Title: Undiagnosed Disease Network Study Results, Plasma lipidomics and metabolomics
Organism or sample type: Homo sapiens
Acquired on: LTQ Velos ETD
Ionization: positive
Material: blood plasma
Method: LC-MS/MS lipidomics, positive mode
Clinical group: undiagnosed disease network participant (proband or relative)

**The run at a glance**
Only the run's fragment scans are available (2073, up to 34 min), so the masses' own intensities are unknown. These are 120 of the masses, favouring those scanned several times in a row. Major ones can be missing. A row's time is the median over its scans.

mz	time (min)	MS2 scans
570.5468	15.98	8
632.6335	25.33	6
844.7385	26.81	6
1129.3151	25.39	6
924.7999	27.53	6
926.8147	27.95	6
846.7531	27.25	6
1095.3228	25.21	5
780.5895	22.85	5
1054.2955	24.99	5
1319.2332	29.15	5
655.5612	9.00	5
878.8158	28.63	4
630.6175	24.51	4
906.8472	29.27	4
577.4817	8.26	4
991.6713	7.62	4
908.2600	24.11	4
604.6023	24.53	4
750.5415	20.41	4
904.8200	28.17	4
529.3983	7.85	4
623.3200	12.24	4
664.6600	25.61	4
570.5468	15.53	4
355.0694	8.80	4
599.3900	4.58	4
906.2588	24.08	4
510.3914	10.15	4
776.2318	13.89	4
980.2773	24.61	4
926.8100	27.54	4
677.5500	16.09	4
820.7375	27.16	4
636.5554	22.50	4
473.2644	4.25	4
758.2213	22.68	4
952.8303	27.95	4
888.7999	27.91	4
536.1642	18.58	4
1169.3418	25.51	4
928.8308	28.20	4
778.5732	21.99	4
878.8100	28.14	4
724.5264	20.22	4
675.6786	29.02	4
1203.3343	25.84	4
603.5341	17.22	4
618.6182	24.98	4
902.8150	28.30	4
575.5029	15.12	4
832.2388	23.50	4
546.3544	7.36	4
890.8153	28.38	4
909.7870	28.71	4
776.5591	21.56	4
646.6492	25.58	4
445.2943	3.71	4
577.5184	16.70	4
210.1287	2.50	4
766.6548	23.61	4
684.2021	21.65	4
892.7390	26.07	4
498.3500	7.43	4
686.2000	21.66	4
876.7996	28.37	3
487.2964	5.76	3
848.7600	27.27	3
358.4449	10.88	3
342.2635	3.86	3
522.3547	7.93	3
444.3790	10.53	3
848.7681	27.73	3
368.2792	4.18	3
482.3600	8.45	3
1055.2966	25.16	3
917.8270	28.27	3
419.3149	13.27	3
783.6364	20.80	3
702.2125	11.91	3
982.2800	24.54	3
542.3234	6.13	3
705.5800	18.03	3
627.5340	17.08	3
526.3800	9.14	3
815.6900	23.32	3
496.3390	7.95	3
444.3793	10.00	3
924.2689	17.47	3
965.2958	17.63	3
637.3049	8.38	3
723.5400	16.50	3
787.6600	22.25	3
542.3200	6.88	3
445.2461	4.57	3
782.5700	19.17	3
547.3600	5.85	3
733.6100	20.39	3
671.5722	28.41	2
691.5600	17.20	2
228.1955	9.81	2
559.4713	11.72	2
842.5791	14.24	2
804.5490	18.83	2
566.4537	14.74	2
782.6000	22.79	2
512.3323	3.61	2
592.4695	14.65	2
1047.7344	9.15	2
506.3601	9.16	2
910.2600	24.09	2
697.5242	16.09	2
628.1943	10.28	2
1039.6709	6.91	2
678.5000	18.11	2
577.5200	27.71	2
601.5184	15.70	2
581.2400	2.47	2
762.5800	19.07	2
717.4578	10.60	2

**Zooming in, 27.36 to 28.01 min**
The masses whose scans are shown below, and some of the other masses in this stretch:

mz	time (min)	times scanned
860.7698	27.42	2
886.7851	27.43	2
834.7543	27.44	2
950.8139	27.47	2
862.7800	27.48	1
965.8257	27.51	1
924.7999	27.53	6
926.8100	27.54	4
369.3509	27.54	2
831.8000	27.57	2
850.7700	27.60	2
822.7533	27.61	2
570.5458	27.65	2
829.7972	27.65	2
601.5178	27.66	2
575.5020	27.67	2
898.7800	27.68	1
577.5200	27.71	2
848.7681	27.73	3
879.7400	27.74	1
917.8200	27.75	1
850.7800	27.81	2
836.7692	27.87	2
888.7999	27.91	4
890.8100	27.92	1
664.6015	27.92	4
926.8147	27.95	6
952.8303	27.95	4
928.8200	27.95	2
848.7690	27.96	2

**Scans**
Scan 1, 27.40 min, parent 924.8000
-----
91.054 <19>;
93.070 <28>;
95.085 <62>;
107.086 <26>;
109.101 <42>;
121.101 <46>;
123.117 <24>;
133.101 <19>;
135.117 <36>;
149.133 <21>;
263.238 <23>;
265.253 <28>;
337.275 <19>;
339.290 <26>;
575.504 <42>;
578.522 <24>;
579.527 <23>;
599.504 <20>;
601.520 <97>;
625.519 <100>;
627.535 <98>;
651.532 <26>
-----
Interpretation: Level 3: TG 56:6 | C59H102O6 | [M+NH4]+. Only the total of carbons and double bonds is known.
Peak formulas, by exact mass:
627.535 C41H71O4+
625.519 C41H69O4+
601.520 C39H69O4+
599.504 C39H67O4+
575.504 C37H67O4+
339.290 C21H39O3+
337.275 C21H37O3+
265.253 C18H33O+
263.238 C18H31O+
149.133 C11H17+
135.117 C10H15+
133.101 C10H13+
123.117 C9H15+
121.101 C9H13+
109.101 C8H13+
107.086 C8H11+
95.085 C7H11+
93.070 C7H9+
91.054 C7H7+

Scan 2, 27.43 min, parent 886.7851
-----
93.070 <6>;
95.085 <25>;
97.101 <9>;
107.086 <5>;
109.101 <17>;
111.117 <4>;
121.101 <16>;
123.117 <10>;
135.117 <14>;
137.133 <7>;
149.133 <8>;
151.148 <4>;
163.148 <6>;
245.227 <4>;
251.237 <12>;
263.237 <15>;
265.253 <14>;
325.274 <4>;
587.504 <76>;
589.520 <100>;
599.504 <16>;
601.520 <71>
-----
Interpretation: triacylglycerol; TG 53:4; C56H100O6; [M+NH4]+. Sum composition; the individual chains are not resolved.
Peak formulas, by exact mass:
601.520 C39H69O4+
599.504 C39H67O4+
589.520 C38H69O4+
587.504 C38H67O4+
325.274 C20H37O3+
265.253 C18H33O+
263.237 C18H31O+
251.237 C17H31O+
245.227 C18H29+
163.148 C12H19+
151.148 C11H19+
149.133 C11H17+
137.133 C10H17+
135.117 C10H15+
123.117 C9H15+
121.101 C9H13+
111.117 C8H15+
109.101 C8H13+
107.086 C8H11+
97.101 C7H13+
95.085 C7H11+
93.070 C7H9+

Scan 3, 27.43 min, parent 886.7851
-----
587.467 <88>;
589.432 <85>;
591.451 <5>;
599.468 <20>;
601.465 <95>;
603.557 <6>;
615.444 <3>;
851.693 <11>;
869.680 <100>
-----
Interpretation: Best ion formula, uncertain: C56H104NO6+.

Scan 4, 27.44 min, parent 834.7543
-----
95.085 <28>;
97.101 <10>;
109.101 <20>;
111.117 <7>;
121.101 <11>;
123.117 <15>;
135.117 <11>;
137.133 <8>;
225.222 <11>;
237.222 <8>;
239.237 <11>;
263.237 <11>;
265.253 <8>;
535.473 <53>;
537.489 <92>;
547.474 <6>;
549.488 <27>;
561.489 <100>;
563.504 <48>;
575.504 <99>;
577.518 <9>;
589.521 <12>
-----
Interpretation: triacylglycerol; TG 49:2; C52H96O6; [M+NH4]+. Only the total of carbons and double bonds is known.
Peak formulas, by exact mass:
589.521 C38H69O4+
577.518 C37H69O4+
575.504 C37H67O4+
563.504 C36H67O4+
561.489 C36H65O4+
549.488 C35H65O4+
547.474 C35H63O4+
537.489 C34H65O4+
535.473 C34H63O4+
265.253 C18H33O+
263.237 C18H31O+
239.237 C16H31O+
237.222 C16H29O+
225.222 C15H29O+
137.133 C10H17+
135.117 C10H15+
123.117 C9H15+
121.101 C9H13+
111.117 C8H15+
109.101 C8H13+
97.101 C7H13+
95.085 C7H11+

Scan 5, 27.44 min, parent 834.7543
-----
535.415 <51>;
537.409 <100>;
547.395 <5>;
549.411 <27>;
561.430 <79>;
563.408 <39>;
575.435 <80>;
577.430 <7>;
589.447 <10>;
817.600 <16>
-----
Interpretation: Ion formula C52H100NO6+; adduct and structure open. A better scan would help confirm this. Some main peaks are unassigned, so the spectrum may be mixed.

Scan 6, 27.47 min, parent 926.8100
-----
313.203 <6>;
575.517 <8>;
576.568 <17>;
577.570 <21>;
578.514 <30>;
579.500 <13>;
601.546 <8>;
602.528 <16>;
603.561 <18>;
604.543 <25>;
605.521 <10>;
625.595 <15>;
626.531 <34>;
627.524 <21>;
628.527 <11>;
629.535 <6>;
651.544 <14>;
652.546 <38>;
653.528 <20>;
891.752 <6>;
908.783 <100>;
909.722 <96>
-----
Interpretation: Best ion formula, uncertain: C59H106NO6+. What was isolated is the M+2 isotope of that ion.

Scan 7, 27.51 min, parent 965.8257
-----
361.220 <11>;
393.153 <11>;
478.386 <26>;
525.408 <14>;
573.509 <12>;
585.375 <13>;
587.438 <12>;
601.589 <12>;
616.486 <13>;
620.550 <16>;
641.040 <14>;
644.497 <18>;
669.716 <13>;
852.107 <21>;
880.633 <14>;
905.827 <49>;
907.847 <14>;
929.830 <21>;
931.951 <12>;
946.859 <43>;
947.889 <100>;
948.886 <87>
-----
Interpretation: Best ion formula, uncertain: C61H109N2O6+. Another ion of the same compound would help confirm this.

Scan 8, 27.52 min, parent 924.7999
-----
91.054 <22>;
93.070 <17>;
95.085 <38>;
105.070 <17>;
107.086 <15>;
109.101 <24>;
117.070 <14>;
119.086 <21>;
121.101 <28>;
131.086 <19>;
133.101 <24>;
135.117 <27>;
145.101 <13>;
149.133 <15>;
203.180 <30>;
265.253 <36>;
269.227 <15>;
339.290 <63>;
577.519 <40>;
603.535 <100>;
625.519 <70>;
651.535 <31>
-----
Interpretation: triacylglycerol; TG 56:6; C59H102O6; [M+NH4]+. Sum composition; the individual chains are not resolved.
Peak formulas, by exact mass:
651.535 C43H71O4+
625.519 C41H69O4+
603.535 C39H71O4+
577.519 C37H69O4+
339.290 C21H39O3+
269.227 C20H29+
265.253 C18H33O+
203.180 C15H23+
149.133 C11H17+
145.101 C11H13+
135.117 C10H15+
133.101 C10H13+
131.086 C10H11+
121.101 C9H13+
119.086 C9H11+
117.070 C9H9+
109.101 C8H13+
107.086 C8H11+
105.070 C8H9+
95.085 C7H11+
93.070 C7H9+
91.054 C7H7+

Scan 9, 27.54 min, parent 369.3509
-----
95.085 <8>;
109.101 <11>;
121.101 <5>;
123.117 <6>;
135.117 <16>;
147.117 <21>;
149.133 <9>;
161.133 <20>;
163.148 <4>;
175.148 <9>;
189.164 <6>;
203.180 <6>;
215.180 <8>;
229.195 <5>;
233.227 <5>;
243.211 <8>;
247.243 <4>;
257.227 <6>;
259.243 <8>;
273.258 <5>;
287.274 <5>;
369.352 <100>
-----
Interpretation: Ion formula C27H45+; adduct and structure open. Confidence 1.00.
Peak formulas, by exact mass:
369.352 precursor
287.274 C21H35+ (C6H10 lost)
273.258 C20H33+ (C7H12 lost)
259.243 C19H31+
257.227 C19H29+
247.243 C18H31+
243.211 C18H27+
233.227 C17H29+
229.195 C17H25+
215.180 C16H23+
203.180 C15H23+
189.164 C14H21+
175.148 C13H19+
163.148 C12H19+
161.133 C12H17+
149.133 C11H17+
147.117 C11H15+
135.117 C10H15+
123.117 C9H15+
121.101 C9H13+
109.101 C8H13+
95.085 C7H11+

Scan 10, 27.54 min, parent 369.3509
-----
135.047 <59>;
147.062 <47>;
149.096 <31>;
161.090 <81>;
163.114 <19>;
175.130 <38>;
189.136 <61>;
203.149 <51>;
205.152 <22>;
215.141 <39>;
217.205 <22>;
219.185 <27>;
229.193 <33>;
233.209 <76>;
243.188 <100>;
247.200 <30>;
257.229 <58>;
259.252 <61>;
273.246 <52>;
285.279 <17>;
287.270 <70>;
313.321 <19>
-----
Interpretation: Best ion formula, uncertain: C27H45+. A better scan would help confirm this. Some main peaks are unassigned, so the spectrum may be mixed.

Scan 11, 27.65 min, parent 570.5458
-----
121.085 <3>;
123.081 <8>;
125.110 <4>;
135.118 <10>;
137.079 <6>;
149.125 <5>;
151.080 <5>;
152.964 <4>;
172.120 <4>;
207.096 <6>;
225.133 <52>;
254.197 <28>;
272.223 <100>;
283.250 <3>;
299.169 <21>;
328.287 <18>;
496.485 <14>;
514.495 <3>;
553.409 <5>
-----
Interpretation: Best ion formula, uncertain: C35H72NO4+. Confidence 0.54.
Peak formulas, by exact mass:
272.223 C15H30NO3+
135.118 C10H15+
123.081 C8H11O+

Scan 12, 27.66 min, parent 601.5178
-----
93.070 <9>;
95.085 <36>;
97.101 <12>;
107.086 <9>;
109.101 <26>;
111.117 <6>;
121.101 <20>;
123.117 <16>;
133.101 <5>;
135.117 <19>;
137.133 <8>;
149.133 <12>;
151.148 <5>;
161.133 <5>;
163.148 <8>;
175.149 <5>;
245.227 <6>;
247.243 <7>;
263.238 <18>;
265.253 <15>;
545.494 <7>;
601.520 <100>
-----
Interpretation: Best ion formula, uncertain: C39H69O4+. Confidence 0.85.
Peak formulas, by exact mass:
601.520 precursor
545.494 C36H65O3+ (C3H4O lost)
265.253 C18H33O+
263.238 C18H31O+
247.243 C18H31+
245.227 C18H29+
175.149 C13H19+
163.148 C12H19+
161.133 C12H17+
151.148 C11H19+
149.133 C11H17+
137.133 C10H17+
135.117 C10H15+
133.101 C10H13+
123.117 C9H15+
121.101 C9H13+
111.117 C8H15+
109.101 C8H13+
107.086 C8H11+
97.101 C7H13+
95.085 C7H11+
93.070 C7H9+

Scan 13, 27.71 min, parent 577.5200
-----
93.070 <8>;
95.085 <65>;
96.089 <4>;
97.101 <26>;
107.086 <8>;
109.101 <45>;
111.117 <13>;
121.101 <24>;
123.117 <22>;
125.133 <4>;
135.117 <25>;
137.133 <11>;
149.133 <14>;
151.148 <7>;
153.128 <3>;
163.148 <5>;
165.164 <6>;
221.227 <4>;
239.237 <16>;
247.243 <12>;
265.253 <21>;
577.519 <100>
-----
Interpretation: Ion formula C37H69O4+; adduct and structure open. Confidence 1.00.
Peak formulas, by exact mass:
577.519 precursor
265.253 C18H33O+
247.243 C18H31+
239.237 C16H31O+
221.227 C16H29+
165.164 C12H21+
163.148 C12H19+
153.128 C10H17O+
151.148 C11H19+
149.133 C11H17+
137.133 C10H17+
135.117 C10H15+
125.133 C9H17+
123.117 C9H15+
121.101 C9H13+
111.117 C8H15+
109.101 C8H13+
107.086 C8H11+
97.101 C7H13+
95.085 C7H11+
93.070 C7H9+

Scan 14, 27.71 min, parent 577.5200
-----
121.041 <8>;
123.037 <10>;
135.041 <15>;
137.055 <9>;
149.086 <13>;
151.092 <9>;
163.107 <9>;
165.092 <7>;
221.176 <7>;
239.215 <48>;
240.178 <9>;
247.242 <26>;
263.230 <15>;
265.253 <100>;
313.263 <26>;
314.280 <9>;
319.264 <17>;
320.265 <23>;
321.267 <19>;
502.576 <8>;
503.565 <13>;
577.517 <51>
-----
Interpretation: Ion formula C37H69O4+; adduct and structure open. A better scan would help confirm this.

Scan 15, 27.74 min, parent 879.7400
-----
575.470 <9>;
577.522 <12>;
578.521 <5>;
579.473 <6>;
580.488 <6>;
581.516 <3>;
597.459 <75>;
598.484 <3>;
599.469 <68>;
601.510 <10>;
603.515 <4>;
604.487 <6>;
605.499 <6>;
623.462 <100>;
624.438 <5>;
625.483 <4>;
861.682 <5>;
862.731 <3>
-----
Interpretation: Best ion formula, uncertain: C55H100NaO6+. A better scan would help confirm this.

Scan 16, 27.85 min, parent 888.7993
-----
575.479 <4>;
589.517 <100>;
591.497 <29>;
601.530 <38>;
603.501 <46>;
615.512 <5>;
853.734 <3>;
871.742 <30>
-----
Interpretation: Ion formula C56H106NO6+; adduct and structure open. Confidence 0.96. Class: Glycerolipids.
Peak formulas, by exact mass:
603.501 C38H67O5+
591.497 C37H67O5+
589.517 C38H69O4+

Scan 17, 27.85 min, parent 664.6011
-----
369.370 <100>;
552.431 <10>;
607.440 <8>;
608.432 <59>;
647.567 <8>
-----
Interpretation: Best ion formula, uncertain: C45H78NO2+. A better scan would help confirm this.

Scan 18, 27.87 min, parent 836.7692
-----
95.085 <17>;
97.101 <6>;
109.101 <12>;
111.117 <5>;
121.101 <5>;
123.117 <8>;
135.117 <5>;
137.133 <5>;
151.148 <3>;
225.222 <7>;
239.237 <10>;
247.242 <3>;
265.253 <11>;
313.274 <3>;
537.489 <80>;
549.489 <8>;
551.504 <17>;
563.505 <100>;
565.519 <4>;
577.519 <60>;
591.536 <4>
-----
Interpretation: [M+NH4]+ of TG 49:1, C52H98O6 (rule-based lipid annotation). Sum composition; the individual chains are not resolved.
Peak formulas, by exact mass:
591.536 C38H71O4+
577.519 C37H69O4+
565.519 C36H69O4+
563.505 C36H67O4+
551.504 C35H67O4+
549.489 C35H65O4+
537.489 C34H65O4+
265.253 C18H33O+
239.237 C16H31O+
225.222 C15H29O+
137.133 C10H17+
135.117 C10H15+
123.117 C9H15+
121.101 C9H13+
111.117 C8H15+
109.101 C8H13+
97.101 C7H13+
95.085 C7H11+

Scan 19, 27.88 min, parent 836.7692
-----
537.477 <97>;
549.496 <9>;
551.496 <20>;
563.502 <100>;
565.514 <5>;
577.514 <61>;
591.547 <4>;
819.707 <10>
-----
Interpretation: Ion formula C52H102NO6+; adduct and structure open. Confidence 1.00. Class: Glycerolipids.
Peak formulas, by exact mass:
563.502 C36H67O4+

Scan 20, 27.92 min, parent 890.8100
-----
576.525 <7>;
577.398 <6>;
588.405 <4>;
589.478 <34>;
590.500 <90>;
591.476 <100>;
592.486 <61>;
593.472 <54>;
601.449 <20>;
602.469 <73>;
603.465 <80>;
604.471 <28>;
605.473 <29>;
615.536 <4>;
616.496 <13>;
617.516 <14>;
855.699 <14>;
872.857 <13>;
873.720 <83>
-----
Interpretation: Best ion formula, uncertain: C56H106NO6+. What was isolated is the M+2 isotope of that ion.

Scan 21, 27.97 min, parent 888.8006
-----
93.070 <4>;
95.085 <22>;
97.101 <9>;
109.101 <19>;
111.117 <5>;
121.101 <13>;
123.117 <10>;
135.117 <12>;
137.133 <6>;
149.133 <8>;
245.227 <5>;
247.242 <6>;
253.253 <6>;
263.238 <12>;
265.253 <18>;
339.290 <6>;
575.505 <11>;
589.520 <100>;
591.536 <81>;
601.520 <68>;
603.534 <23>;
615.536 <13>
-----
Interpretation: triacylglycerol; TG 53:3; C56H102O6; [M+NH4]+.
Peak formulas, by exact mass:
615.536 C40H71O4+
603.534 C39H71O4+
601.520 C39H69O4+
591.536 C38H71O4+
589.520 C38H69O4+
575.505 C37H67O4+
339.290 C21H39O3+
265.253 C18H33O+
263.238 C18H31O+
253.253 C17H33O+
247.242 C18H31+
245.227 C18H29+
149.133 C11H17+
137.133 C10H17+
135.117 C10H15+
123.117 C9H15+
121.101 C9H13+
111.117 C8H15+
109.101 C8H13+
97.101 C7H13+
95.085 C7H11+
93.070 C7H9+

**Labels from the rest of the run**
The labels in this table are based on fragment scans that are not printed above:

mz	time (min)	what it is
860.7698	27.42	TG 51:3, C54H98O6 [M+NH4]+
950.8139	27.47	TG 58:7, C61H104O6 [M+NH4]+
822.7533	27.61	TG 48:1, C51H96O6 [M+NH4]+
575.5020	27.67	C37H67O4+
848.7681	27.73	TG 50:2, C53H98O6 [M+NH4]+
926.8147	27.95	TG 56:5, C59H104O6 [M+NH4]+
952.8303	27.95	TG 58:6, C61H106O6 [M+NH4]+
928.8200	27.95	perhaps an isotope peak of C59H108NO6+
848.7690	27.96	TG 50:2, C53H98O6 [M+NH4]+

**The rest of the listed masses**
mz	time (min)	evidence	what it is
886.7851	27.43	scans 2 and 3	TG 53:4, C56H100O6 [M+NH4]+
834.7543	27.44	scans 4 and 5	TG 49:2, C52H96O6 [M+NH4]+
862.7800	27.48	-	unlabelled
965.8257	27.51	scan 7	tentatively C61H109N2O6+
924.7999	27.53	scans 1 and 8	TG 56:6, C59H102O6 [M+NH4]+
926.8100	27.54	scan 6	perhaps an isotope peak of C59H106NO6+
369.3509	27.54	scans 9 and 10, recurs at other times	C27H45+ (perhaps background, or a peak's tail)
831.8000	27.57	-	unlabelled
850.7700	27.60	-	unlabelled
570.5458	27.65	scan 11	tentatively C35H72NO4+
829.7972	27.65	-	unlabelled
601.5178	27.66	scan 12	tentatively C39H69O4+
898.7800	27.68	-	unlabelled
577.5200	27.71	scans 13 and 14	C37H69O4+
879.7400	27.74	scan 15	tentatively C55H100NaO6+
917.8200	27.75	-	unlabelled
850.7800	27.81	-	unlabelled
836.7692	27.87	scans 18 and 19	TG 49:1, C52H98O6 [M+NH4]+
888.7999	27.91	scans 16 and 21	TG 53:3, C56H102O6 [M+NH4]+
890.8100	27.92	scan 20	perhaps an isotope peak of C56H106NO6+
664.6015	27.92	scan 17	tentatively C45H78NO2+